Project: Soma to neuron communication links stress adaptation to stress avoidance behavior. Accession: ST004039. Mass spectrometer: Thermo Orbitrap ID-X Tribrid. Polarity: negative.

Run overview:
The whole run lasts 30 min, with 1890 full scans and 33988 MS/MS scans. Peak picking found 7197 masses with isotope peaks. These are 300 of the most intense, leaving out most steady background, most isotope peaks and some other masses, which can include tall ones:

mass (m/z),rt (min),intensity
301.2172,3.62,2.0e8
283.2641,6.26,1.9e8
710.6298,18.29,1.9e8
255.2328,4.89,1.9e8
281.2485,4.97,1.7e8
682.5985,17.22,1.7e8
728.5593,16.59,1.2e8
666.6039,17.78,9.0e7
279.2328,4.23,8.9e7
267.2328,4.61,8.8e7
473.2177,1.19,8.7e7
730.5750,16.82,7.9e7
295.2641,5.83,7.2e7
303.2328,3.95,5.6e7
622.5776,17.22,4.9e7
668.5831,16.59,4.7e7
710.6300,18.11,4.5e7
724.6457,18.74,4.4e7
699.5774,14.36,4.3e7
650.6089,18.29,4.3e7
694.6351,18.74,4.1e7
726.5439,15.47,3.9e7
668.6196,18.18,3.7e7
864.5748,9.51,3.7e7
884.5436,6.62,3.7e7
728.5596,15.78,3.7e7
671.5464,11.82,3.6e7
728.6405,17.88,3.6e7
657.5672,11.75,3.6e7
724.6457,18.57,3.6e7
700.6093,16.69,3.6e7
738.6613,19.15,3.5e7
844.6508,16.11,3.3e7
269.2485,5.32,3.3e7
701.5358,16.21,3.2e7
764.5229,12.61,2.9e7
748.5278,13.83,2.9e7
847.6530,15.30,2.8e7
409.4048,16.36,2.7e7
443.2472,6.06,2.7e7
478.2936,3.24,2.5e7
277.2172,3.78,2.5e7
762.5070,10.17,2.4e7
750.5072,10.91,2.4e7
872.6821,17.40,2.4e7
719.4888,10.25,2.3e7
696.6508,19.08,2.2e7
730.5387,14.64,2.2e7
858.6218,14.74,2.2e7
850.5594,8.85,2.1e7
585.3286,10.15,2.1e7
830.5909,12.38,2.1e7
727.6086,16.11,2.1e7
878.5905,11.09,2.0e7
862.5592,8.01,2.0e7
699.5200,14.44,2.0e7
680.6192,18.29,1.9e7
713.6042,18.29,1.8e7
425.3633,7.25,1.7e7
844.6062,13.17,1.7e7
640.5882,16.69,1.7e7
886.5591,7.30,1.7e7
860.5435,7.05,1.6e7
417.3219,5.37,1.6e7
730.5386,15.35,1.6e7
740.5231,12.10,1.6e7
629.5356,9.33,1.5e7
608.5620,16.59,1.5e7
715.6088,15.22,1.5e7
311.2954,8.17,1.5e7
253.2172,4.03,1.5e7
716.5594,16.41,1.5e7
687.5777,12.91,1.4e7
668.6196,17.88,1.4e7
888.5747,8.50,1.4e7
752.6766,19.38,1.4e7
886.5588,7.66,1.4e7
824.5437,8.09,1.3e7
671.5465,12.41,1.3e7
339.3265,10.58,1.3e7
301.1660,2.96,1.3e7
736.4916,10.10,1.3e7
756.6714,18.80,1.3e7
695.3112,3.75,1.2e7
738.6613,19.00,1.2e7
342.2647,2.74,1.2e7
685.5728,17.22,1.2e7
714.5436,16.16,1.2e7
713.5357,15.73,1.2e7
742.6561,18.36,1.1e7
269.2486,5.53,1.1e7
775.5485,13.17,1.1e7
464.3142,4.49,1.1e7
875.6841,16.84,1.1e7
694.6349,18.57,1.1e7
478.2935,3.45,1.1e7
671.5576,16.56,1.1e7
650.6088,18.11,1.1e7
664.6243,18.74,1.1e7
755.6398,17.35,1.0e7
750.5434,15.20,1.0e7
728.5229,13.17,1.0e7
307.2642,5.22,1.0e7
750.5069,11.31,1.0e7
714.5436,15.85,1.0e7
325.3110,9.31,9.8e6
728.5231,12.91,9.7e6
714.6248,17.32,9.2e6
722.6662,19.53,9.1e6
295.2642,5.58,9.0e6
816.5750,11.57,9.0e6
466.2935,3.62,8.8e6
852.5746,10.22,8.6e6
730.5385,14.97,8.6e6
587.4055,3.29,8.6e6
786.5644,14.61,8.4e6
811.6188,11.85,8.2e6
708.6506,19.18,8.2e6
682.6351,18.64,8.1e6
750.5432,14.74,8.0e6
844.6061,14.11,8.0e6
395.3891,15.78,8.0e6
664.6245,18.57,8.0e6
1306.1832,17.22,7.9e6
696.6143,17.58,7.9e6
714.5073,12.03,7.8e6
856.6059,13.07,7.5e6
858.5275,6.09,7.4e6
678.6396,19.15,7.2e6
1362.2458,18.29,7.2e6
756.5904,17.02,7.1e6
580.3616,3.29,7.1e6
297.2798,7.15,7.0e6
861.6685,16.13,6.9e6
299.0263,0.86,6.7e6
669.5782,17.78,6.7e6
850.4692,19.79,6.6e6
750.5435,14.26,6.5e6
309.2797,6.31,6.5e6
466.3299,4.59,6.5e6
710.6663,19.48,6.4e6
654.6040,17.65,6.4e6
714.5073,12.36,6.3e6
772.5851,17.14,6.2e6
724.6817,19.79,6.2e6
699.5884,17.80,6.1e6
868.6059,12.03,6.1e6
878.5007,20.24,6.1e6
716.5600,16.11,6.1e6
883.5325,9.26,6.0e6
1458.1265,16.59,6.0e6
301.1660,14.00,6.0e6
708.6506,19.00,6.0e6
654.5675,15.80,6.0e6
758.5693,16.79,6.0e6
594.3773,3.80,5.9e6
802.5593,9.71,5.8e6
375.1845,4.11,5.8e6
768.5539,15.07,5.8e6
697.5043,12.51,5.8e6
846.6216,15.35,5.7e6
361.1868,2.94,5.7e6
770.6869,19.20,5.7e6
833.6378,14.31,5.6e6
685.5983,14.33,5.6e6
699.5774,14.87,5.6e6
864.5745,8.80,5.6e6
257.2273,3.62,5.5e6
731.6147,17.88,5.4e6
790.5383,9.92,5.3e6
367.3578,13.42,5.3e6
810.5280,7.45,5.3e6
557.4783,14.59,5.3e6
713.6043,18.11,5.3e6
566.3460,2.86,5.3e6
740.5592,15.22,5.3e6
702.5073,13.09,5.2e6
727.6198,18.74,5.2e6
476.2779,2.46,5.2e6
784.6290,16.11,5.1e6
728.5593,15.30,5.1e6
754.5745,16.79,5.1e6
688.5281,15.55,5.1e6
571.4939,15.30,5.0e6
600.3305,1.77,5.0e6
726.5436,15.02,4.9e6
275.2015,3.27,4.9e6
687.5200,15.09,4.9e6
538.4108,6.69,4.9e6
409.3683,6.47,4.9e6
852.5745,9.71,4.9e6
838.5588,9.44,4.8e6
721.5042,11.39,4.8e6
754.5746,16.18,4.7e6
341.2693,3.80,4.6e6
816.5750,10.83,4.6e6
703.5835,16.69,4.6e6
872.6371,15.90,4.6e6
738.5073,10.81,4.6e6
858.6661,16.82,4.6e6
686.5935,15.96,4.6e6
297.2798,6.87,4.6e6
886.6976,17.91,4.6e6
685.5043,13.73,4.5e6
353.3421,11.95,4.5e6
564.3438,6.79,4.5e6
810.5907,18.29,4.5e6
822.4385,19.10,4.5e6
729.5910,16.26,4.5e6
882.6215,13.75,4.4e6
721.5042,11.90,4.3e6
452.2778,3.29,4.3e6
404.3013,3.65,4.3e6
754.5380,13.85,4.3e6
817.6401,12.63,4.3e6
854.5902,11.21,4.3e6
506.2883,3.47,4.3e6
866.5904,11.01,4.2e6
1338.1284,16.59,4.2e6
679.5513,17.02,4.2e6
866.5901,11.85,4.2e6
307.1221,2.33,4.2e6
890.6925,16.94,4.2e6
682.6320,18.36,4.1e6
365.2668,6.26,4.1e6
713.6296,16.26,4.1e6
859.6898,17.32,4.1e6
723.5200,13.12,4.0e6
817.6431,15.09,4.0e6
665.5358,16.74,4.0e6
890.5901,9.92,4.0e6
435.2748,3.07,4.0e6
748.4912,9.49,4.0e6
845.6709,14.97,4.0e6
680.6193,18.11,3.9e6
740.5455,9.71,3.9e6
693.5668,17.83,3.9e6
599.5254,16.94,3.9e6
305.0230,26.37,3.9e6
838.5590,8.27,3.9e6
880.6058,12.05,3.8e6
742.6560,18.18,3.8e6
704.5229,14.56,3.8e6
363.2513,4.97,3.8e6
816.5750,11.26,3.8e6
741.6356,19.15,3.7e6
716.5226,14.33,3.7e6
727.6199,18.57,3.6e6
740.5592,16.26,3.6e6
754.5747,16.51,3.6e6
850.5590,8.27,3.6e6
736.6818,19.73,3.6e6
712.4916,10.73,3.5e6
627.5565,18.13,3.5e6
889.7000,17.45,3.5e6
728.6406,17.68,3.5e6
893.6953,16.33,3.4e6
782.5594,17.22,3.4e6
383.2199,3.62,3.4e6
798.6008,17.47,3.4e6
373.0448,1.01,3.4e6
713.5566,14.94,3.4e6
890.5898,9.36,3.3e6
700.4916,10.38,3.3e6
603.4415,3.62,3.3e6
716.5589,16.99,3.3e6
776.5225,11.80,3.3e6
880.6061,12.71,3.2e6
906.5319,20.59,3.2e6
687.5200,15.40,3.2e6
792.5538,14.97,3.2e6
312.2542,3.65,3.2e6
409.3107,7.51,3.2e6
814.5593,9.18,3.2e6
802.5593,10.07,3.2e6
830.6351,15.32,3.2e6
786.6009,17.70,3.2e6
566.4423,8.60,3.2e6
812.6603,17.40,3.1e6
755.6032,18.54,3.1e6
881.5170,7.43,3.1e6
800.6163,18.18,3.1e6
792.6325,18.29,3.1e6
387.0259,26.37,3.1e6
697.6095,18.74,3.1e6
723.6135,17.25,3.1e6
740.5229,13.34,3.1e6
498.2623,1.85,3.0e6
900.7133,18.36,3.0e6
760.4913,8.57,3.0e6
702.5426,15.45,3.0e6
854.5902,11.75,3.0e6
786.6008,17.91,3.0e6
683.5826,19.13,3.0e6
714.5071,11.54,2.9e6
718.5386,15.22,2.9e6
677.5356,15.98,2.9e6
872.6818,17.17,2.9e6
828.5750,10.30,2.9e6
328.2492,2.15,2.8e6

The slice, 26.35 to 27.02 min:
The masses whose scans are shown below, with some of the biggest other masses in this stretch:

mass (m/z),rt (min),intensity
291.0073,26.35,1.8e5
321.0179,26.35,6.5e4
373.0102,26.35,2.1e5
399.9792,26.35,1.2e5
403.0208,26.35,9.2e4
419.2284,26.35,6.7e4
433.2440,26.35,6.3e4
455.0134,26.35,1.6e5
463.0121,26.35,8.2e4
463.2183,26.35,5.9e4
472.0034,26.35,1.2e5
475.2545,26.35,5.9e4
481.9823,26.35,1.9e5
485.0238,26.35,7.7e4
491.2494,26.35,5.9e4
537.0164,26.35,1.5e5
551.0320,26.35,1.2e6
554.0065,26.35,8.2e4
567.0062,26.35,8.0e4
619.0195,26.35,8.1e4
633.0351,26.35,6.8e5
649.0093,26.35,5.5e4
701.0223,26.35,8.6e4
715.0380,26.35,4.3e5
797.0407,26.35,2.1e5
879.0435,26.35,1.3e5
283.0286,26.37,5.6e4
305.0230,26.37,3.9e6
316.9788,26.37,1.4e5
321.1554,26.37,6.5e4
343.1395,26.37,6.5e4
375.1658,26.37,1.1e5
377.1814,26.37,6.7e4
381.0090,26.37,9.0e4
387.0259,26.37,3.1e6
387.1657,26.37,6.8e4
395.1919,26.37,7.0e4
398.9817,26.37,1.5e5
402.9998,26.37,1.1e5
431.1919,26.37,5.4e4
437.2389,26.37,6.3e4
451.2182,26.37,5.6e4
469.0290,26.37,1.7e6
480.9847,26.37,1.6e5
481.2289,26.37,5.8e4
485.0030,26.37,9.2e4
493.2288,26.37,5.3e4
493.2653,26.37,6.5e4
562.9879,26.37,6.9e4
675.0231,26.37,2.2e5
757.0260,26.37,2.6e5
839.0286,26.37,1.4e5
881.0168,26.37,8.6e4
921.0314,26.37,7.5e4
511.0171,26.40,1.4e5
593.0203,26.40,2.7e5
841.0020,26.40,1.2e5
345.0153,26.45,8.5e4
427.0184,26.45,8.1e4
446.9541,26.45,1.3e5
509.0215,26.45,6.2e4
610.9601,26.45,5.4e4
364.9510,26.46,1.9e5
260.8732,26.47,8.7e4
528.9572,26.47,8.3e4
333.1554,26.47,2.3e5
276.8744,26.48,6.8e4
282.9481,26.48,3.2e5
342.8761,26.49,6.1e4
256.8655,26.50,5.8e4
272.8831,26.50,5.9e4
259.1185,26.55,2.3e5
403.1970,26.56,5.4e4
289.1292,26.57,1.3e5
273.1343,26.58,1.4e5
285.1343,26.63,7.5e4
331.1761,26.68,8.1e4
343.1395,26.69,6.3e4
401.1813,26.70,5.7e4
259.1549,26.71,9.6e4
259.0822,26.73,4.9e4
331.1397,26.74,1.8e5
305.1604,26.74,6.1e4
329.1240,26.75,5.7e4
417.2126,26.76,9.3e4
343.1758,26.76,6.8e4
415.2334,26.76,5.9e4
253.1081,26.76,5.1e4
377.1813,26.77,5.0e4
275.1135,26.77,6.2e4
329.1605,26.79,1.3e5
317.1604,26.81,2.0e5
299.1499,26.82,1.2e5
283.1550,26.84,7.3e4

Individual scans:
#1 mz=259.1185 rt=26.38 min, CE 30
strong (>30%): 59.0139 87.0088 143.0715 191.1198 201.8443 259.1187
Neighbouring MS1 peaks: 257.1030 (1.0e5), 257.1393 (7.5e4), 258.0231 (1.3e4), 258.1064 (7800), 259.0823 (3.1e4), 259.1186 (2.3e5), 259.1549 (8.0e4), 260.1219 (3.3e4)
Ion formula probably C12H19O6-. Confidence 0.90.
Candidates for C12H20O6 [M-H]-, with the chance of each: 8-[(2S,4S)-2,4-dihydroxy-3-oxooxolan-2-yl]octanoic acid, O=C(O)CCCCCCCC1(O)OCC(O)C1=O: 9%; CC(=O)OCCCC(O)CC1CC(O)CC(=O)O1: 4%; something else: 87%
Fragment ions: 59.0139 C2H3O2-; 87.0088 C3H3O3-; 143.0715 C7H11O3-; 259.1187 precursor

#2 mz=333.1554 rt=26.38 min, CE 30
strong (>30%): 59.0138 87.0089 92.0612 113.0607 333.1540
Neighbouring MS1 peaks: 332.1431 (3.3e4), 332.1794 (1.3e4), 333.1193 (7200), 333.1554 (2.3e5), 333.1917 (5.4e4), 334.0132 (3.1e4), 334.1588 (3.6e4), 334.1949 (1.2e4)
Ion formula probably C15H25O8-. Confidence 0.71.
Fragment ions: 59.0138 C2H3O2-; 87.0089 C3H3O3-; 113.0607 C6H9O2-; 333.1540 precursor

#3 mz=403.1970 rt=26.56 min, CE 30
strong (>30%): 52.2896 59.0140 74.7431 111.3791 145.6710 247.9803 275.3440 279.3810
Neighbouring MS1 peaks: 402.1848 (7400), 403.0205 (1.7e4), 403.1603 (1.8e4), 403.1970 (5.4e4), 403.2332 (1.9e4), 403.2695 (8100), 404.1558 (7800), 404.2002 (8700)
Ion formula probably C19H31O9-. Much of the strong signal is not assigned to this ion. The spectrum may be mixed.

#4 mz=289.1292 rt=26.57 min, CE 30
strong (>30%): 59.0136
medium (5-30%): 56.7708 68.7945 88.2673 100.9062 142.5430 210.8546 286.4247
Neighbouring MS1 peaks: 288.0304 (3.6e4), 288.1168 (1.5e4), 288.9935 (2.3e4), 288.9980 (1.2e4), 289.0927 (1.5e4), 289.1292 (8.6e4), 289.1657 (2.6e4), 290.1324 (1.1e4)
Ion formula probably C13H21O7-. Much of the strong signal is not assigned to this ion. The spectrum may be mixed.

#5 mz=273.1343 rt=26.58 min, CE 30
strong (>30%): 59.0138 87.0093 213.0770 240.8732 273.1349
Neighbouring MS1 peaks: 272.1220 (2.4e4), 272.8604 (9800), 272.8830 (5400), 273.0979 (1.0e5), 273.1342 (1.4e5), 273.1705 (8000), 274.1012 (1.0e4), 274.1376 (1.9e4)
Ion formula probably C13H21O6-. Confidence 0.71.
Fragment ions: 59.0138 C2H3O2-; 87.0093 C3H3O3-; 213.0770 C10H13O5-; 273.1349 precursor

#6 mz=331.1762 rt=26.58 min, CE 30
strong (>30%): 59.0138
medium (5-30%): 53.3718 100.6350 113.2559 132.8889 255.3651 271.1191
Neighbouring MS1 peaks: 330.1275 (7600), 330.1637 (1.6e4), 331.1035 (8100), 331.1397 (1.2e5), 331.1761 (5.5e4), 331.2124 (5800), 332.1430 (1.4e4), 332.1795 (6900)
Ion formula probably C16H27O7-. Confidence 0.84. The spectrum may be mixed.
Fragment ions: 59.0138 C2H3O2-; 271.1191 C13H19O6-

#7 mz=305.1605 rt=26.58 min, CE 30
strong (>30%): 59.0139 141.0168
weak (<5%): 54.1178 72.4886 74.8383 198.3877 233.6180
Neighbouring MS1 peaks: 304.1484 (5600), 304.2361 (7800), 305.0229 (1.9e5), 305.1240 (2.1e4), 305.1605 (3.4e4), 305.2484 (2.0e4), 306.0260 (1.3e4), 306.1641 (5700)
Ion formula probably C14H25O7-. This ion alone may not settle the call. Much of the strong signal is not assigned to this ion. The spectrum may be mixed.

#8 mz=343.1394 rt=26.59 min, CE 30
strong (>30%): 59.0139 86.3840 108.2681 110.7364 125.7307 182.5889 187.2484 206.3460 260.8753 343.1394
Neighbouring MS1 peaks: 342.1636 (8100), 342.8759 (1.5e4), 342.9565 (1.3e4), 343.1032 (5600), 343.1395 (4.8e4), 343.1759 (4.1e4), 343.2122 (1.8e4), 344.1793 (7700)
Ion formula probably C16H23O8-. A better scan would help confirm this. Much of the strong signal is not assigned to this ion. The spectrum may be mixed.

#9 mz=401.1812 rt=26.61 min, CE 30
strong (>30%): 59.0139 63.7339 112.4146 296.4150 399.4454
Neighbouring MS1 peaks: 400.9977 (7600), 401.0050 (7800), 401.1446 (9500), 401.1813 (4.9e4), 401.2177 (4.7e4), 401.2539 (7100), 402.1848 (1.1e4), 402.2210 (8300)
Ion formula C19H29O9-; adduct and structure open. A better scan would help confirm this. Much of the strong signal is not assigned to this ion. The spectrum may be mixed.

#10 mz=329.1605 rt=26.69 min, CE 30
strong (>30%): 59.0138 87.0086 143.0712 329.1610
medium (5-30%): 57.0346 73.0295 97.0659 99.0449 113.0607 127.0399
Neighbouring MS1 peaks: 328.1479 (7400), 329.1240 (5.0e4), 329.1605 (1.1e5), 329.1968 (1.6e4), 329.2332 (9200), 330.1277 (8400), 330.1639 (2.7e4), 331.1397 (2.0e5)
Ion formula C16H25O7-; adduct and structure open. Confidence 0.98.
Fragment ions: 57.0346 C3H5O-; 59.0138 C2H3O2-; 73.0295 C3H5O2-; 87.0086 C3H3O3-; 97.0659 C6H9O-; 99.0449 C5H7O2-; 113.0607 C6H9O2-; 127.0399 C6H7O3-; 143.0712 C7H11O3-; 329.1610 precursor

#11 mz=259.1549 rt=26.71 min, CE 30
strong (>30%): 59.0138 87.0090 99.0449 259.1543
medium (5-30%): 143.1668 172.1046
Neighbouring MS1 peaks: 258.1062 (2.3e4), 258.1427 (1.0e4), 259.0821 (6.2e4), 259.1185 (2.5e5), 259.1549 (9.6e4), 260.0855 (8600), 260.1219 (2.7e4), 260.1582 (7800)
Ion formula C13H23O5-; adduct and structure open. Confidence 0.97.
Fragment ions: 59.0138 C2H3O2-; 87.0090 C3H3O3-; 99.0449 C5H7O2-; 259.1543 precursor

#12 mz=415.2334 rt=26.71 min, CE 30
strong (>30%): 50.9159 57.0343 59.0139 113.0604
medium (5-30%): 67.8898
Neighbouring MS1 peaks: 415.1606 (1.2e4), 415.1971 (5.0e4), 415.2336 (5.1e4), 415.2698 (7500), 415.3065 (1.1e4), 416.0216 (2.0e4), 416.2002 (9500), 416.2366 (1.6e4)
Ion formula C21H35O8-; adduct and structure open. Confidence 0.90.
Fragment ions: 57.0343 C3H5O-; 59.0139 C2H3O2-; 113.0604 C6H9O2-

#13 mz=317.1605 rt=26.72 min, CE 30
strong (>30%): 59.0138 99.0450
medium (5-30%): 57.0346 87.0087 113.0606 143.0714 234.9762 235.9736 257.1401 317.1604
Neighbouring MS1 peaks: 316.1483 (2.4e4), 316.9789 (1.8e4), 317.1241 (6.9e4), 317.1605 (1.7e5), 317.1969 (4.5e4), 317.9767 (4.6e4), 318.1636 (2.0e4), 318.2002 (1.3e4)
Ion formula probably C15H25O7-. Confidence 0.84.
Fragment ions: 57.0346 C3H5O-; 59.0138 C2H3O2-; 87.0087 C3H3O3-; 99.0450 C5H7O2-; 113.0606 C6H9O2-; 143.0714 C7H11O3-; 257.1401 C13H21O5-; 317.1604 precursor

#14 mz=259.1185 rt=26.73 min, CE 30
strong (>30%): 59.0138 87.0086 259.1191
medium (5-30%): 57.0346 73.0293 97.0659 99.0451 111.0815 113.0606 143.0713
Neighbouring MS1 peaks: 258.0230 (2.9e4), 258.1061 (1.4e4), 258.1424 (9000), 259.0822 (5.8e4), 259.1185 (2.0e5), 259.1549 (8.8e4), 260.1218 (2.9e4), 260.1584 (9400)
Ion formula C12H19O6-; adduct and structure open. Confidence 1.00.
Fragment ions: 57.0346 C3H5O-; 59.0138 C2H3O2-; 73.0293 C3H5O2-; 87.0086 C3H3O3-; 97.0659 C6H9O-; 99.0451 C5H7O2-; 111.0815 C7H11O-; 113.0606 C6H9O2-; 143.0713 C7H11O3-; 259.1191 precursor

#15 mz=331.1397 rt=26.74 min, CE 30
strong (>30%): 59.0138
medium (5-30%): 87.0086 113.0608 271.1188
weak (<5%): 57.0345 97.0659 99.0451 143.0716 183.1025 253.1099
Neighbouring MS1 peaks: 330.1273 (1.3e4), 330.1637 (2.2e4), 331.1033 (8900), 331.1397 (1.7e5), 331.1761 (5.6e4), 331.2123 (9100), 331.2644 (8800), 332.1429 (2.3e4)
Ion formula C15H23O8-; adduct and structure open. Confidence 1.00.
Fragment ions: 59.0138 C2H3O2-; 87.0086 C3H3O3-; 99.0451 C5H7O2-; 113.0608 C6H9O2-; 143.0716 C7H11O3-; 271.1188 C13H19O6-

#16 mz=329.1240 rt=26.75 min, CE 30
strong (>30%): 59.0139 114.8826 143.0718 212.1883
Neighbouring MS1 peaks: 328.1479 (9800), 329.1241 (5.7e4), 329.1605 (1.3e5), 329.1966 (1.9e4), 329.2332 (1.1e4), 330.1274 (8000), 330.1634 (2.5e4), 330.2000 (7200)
Ion formula C15H21O8-; adduct and structure open. Confidence 0.90.
Fragment ions: 59.0139 C2H3O2-; 143.0718 C7H11O3-

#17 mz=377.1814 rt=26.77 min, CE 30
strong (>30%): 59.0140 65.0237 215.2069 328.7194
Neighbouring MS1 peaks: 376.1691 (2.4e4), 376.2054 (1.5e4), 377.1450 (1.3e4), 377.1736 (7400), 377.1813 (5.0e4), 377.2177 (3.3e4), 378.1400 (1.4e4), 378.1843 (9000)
Ion formula C17H29O9-; adduct and structure open. Confidence 0.91.
Fragment ions: 59.0140 C2H3O2-; 65.0237 CH5O3-

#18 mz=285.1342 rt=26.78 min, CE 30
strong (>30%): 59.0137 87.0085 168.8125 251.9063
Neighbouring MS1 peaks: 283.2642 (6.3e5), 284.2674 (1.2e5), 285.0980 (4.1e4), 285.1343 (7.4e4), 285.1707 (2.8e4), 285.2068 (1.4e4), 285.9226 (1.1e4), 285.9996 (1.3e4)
Ion formula C14H21O6-; adduct and structure open. Confidence 0.90.
Fragment ions: 59.0137 C2H3O2-; 87.0085 C3H3O3-

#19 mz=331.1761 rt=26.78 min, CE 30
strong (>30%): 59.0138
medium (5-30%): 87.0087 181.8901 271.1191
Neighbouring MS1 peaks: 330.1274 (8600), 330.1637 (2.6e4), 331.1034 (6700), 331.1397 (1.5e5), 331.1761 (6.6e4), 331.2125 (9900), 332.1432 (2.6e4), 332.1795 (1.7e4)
Ion formula C16H27O7-; adduct and structure open. Confidence 0.98.
Fragment ions: 59.0138 C2H3O2-; 87.0087 C3H3O3-; 271.1191 C13H19O6-

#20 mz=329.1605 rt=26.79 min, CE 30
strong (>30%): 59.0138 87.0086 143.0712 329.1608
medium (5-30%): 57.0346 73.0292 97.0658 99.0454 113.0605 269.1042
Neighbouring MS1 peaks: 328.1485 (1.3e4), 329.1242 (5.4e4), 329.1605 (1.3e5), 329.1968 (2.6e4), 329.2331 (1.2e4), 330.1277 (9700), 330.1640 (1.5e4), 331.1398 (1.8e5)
Ion formula C16H25O7-; adduct and structure open. Confidence 0.98.
Fragment ions: 57.0346 C3H5O-; 59.0138 C2H3O2-; 73.0292 C3H5O2-; 87.0086 C3H3O3-; 97.0658 C6H9O-; 99.0454 C5H7O2-; 113.0605 C6H9O2-; 143.0712 C7H11O3-; 329.1608 precursor

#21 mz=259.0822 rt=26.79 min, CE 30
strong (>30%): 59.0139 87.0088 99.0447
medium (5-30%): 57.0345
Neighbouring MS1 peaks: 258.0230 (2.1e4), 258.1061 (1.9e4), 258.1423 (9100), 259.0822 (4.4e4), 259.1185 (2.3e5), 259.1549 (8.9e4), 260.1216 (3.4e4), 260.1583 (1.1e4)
Ion formula C11H15O7-; adduct and structure open. Confidence 0.99.
Fragment ions: 57.0345 C3H5O-; 59.0139 C2H3O2-; 87.0088 C3H3O3-; 99.0447 C5H7O2-

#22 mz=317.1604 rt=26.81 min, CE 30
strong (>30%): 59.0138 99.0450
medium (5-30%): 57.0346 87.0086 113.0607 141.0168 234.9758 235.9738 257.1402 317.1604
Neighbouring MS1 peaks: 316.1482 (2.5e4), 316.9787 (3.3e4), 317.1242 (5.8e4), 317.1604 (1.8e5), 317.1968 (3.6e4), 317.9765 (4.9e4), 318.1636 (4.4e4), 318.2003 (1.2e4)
Ion formula probably C15H25O7-. Confidence 0.84.
Fragment ions: 57.0346 C3H5O-; 59.0138 C2H3O2-; 87.0086 C3H3O3-; 99.0450 C5H7O2-; 113.0607 C6H9O2-; 257.1402 C13H21O5-; 317.1604 precursor

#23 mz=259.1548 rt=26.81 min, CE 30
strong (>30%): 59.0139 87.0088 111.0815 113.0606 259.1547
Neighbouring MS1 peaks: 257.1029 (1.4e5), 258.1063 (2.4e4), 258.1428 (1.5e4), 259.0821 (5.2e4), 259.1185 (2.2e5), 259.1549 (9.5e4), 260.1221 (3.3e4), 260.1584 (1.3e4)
Ion formula C13H23O5-; adduct and structure open. Confidence 0.99.
Fragment ions: 59.0139 C2H3O2-; 87.0088 C3H3O3-; 111.0815 C7H11O-; 113.0606 C6H9O2-; 259.1547 precursor

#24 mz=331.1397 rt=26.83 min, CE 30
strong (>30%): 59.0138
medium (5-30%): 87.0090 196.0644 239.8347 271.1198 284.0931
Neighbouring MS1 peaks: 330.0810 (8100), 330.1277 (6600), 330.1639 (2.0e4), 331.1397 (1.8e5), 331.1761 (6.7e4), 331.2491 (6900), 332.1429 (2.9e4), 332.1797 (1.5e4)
Ion formula C15H23O8-; adduct and structure open. Confidence 0.99.
Fragment ions: 59.0138 C2H3O2-; 87.0090 C3H3O3-

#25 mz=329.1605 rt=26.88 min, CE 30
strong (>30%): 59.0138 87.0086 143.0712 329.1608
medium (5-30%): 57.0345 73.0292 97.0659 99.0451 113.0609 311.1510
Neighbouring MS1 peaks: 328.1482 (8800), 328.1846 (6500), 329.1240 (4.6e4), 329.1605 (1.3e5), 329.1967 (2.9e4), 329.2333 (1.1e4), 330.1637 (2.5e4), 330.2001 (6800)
Ion formula C16H25O7-; adduct and structure open. Confidence 0.98.
Fragment ions: 57.0345 C3H5O-; 59.0138 C2H3O2-; 73.0292 C3H5O2-; 87.0086 C3H3O3-; 97.0659 C6H9O-; 99.0451 C5H7O2-; 113.0609 C6H9O2-; 143.0712 C7H11O3-; 329.1608 precursor

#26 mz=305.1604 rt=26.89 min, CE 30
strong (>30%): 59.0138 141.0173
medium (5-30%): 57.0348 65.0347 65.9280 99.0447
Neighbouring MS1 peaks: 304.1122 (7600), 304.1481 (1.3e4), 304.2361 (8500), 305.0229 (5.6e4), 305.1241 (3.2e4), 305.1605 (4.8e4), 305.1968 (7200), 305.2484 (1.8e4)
Ion formula C14H25O7-; adduct and structure open. This ion alone may not settle the call. Confidence 0.94.
Fragment ions: 57.0348 C3H5O-; 59.0138 C2H3O2-; 99.0447 C5H7O2-

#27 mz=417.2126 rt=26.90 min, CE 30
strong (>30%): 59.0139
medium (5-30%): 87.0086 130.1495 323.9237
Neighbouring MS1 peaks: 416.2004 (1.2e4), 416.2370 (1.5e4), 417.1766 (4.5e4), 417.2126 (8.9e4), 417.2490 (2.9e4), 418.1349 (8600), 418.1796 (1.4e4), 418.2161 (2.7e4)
Ion formula probably C20H33O9-. Confidence 0.66.
Fragment ions: 59.0139 C2H3O2-; 87.0086 C3H3O3-

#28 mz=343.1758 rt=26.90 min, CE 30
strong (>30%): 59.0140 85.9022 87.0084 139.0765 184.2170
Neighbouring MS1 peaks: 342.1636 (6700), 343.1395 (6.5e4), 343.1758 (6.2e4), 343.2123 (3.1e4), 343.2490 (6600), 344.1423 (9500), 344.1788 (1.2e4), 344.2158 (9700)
Ion formula C17H27O7-; adduct and structure open. Confidence 0.99.
Fragment ions: 59.0140 C2H3O2-; 87.0084 C3H3O3-; 139.0765 C8H11O2-

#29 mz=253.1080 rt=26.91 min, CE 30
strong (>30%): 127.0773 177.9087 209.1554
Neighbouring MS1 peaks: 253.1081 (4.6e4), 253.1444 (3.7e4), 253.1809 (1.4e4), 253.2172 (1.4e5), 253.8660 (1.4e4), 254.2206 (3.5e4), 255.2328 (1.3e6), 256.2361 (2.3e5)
Ion formula probably C13H17O5-. This ion alone may not settle the call. The spectrum may be mixed.

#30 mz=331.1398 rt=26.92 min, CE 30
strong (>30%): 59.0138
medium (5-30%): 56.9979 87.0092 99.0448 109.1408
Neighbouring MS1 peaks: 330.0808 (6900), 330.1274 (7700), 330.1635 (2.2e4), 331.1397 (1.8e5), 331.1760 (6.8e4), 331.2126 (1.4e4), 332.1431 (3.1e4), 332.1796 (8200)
Ion formula C15H23O8-; adduct and structure open. Confidence 0.97.
Fragment ions: 56.9979 C2HO2-; 59.0138 C2H3O2-; 87.0092 C3H3O3-; 99.0448 C5H7O2-

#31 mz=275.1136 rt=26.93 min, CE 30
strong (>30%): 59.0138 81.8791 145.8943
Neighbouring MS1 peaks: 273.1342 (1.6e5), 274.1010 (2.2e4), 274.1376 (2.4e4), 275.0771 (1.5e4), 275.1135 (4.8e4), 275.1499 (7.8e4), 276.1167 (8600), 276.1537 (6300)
Ion formula probably C12H19O7-. Confidence 0.70. The spectrum may be mixed.
Fragment ions: 59.0138 C2H3O2-

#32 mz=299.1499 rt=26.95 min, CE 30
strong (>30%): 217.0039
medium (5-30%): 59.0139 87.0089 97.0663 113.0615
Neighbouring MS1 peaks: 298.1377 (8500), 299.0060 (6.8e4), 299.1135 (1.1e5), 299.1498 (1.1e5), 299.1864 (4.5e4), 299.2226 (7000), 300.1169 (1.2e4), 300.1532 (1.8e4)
Ion formula probably C15H23O6-. This ion alone may not settle the call. Much of the strong signal is not assigned to this ion. The spectrum may be mixed.

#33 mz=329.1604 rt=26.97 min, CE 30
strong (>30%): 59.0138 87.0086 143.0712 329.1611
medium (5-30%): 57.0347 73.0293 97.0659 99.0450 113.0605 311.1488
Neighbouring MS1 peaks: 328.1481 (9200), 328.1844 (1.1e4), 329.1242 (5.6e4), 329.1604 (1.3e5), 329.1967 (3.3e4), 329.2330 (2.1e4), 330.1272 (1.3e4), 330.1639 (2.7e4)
Ion formula C16H25O7-; adduct and structure open. Confidence 0.98.
Fragment ions: 57.0347 C3H5O-; 59.0138 C2H3O2-; 73.0293 C3H5O2-; 87.0086 C3H3O3-; 97.0659 C6H9O-; 99.0450 C5H7O2-; 113.0605 C6H9O2-; 143.0712 C7H11O3-; 329.1611 precursor

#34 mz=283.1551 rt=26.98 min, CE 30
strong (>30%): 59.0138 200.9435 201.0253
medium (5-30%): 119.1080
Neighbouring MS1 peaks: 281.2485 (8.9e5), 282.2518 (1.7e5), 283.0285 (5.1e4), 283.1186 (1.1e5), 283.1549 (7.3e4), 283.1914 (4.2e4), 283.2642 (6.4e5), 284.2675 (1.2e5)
Ion formula probably C15H23O5-. A better scan would help confirm this. The spectrum may be mixed.

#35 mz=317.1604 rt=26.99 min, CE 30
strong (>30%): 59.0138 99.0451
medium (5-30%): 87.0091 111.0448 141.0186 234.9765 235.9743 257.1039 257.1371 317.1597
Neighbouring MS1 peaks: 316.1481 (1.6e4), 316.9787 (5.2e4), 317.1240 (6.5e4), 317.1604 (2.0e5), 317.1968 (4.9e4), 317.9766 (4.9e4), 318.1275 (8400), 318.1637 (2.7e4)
Ion formula probably C15H25O7-. Confidence 0.84.
Fragment ions: 59.0138 C2H3O2-; 87.0091 C3H3O3-; 99.0451 C5H7O2-; 111.0448 C6H7O2-; 141.0186 C6H5O4-; 257.1039 C12H17O6-; 317.1597 precursor

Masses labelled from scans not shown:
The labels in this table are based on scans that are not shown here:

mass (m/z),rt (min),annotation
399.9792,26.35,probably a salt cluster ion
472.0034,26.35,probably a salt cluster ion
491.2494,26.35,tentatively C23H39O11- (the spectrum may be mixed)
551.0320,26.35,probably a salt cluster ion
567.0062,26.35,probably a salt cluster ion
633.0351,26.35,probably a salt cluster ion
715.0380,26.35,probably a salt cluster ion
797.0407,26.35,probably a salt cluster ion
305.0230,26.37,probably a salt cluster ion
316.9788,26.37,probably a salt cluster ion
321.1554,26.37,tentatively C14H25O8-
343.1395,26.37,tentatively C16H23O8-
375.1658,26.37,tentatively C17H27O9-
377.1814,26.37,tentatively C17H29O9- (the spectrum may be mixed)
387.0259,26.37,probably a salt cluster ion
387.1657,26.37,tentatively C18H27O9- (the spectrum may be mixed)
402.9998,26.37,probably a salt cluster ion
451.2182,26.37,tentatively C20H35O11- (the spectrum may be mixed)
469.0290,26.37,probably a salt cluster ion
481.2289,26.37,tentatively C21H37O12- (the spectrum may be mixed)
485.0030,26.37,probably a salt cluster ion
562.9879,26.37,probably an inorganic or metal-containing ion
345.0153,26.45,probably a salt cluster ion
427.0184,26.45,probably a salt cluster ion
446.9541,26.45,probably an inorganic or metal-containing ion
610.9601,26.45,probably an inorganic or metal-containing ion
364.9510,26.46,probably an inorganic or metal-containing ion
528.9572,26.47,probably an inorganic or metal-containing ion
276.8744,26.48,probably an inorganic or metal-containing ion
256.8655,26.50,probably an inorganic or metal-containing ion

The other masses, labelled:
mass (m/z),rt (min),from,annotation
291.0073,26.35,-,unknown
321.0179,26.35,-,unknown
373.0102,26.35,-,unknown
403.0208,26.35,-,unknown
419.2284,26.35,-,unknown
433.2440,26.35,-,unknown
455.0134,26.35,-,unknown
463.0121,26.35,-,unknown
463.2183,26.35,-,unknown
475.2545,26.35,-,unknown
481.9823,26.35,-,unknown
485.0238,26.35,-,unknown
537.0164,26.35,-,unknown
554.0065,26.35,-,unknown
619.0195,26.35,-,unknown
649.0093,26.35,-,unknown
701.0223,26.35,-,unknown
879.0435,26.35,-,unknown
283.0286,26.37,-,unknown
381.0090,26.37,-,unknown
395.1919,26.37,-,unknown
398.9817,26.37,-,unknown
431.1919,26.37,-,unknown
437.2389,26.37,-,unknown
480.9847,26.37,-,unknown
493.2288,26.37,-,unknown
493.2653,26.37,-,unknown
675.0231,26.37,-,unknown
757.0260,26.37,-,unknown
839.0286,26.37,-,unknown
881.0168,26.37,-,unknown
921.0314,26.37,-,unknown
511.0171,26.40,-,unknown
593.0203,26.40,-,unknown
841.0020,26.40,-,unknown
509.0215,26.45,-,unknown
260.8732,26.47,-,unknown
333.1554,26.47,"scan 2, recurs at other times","tentatively C15H25O8- (perhaps background, or a peak's tail)"
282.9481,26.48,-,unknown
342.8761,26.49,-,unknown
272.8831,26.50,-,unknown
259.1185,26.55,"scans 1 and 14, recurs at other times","tentatively C12H19O6- (perhaps background, or a peak's tail)"
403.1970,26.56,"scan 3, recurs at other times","tentatively C19H31O9- (the spectrum may be mixed) (perhaps background, or a peak's tail)"
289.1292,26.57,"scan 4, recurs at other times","tentatively C13H21O7- (the spectrum may be mixed) (perhaps background, or a peak's tail)"
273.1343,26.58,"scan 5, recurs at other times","tentatively C13H21O6- (perhaps background, or a peak's tail)"
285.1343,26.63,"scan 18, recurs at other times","C14H21O6- (perhaps background, or a peak's tail)"
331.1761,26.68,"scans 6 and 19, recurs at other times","tentatively C16H27O7- (the spectrum may be mixed) (perhaps background, or a peak's tail)"
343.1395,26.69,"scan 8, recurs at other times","tentatively C16H23O8- (the spectrum may be mixed) (perhaps background, or a peak's tail)"
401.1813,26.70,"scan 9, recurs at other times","probably C19H29O9- (the spectrum may be mixed) (perhaps background, or a peak's tail)"
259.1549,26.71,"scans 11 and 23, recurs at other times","C13H23O5- (perhaps background, or a peak's tail)"
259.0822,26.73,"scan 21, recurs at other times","C11H15O7- (perhaps background, or a peak's tail)"
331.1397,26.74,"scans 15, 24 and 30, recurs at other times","C15H23O8- (perhaps background, or a peak's tail)"
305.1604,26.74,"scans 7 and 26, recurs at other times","tentatively C14H25O7- (the spectrum may be mixed) (perhaps background, or a peak's tail)"
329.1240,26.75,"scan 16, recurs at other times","C15H21O8- (perhaps background, or a peak's tail)"
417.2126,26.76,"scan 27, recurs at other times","tentatively C20H33O9- (perhaps background, or a peak's tail)"
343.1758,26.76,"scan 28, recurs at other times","C17H27O7- (perhaps background, or a peak's tail)"
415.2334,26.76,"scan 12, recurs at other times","C21H35O8- (perhaps background, or a peak's tail)"
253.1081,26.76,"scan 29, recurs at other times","tentatively C13H17O5- (the spectrum may be mixed) (perhaps background, or a peak's tail)"
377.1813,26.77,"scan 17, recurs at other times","C17H29O9- (perhaps background, or a peak's tail)"
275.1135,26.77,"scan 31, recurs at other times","tentatively C12H19O7- (the spectrum may be mixed) (perhaps background, or a peak's tail)"
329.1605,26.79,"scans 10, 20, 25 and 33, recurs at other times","C16H25O7- (perhaps background, or a peak's tail)"
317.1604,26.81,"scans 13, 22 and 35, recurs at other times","tentatively C15H25O7- (perhaps background, or a peak's tail)"
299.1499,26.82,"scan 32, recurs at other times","tentatively C15H23O6- (the spectrum may be mixed) (perhaps background, or a peak's tail)"
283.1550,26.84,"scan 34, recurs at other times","tentatively C15H23O5- (the spectrum may be mixed) (perhaps background, or a peak's tail)"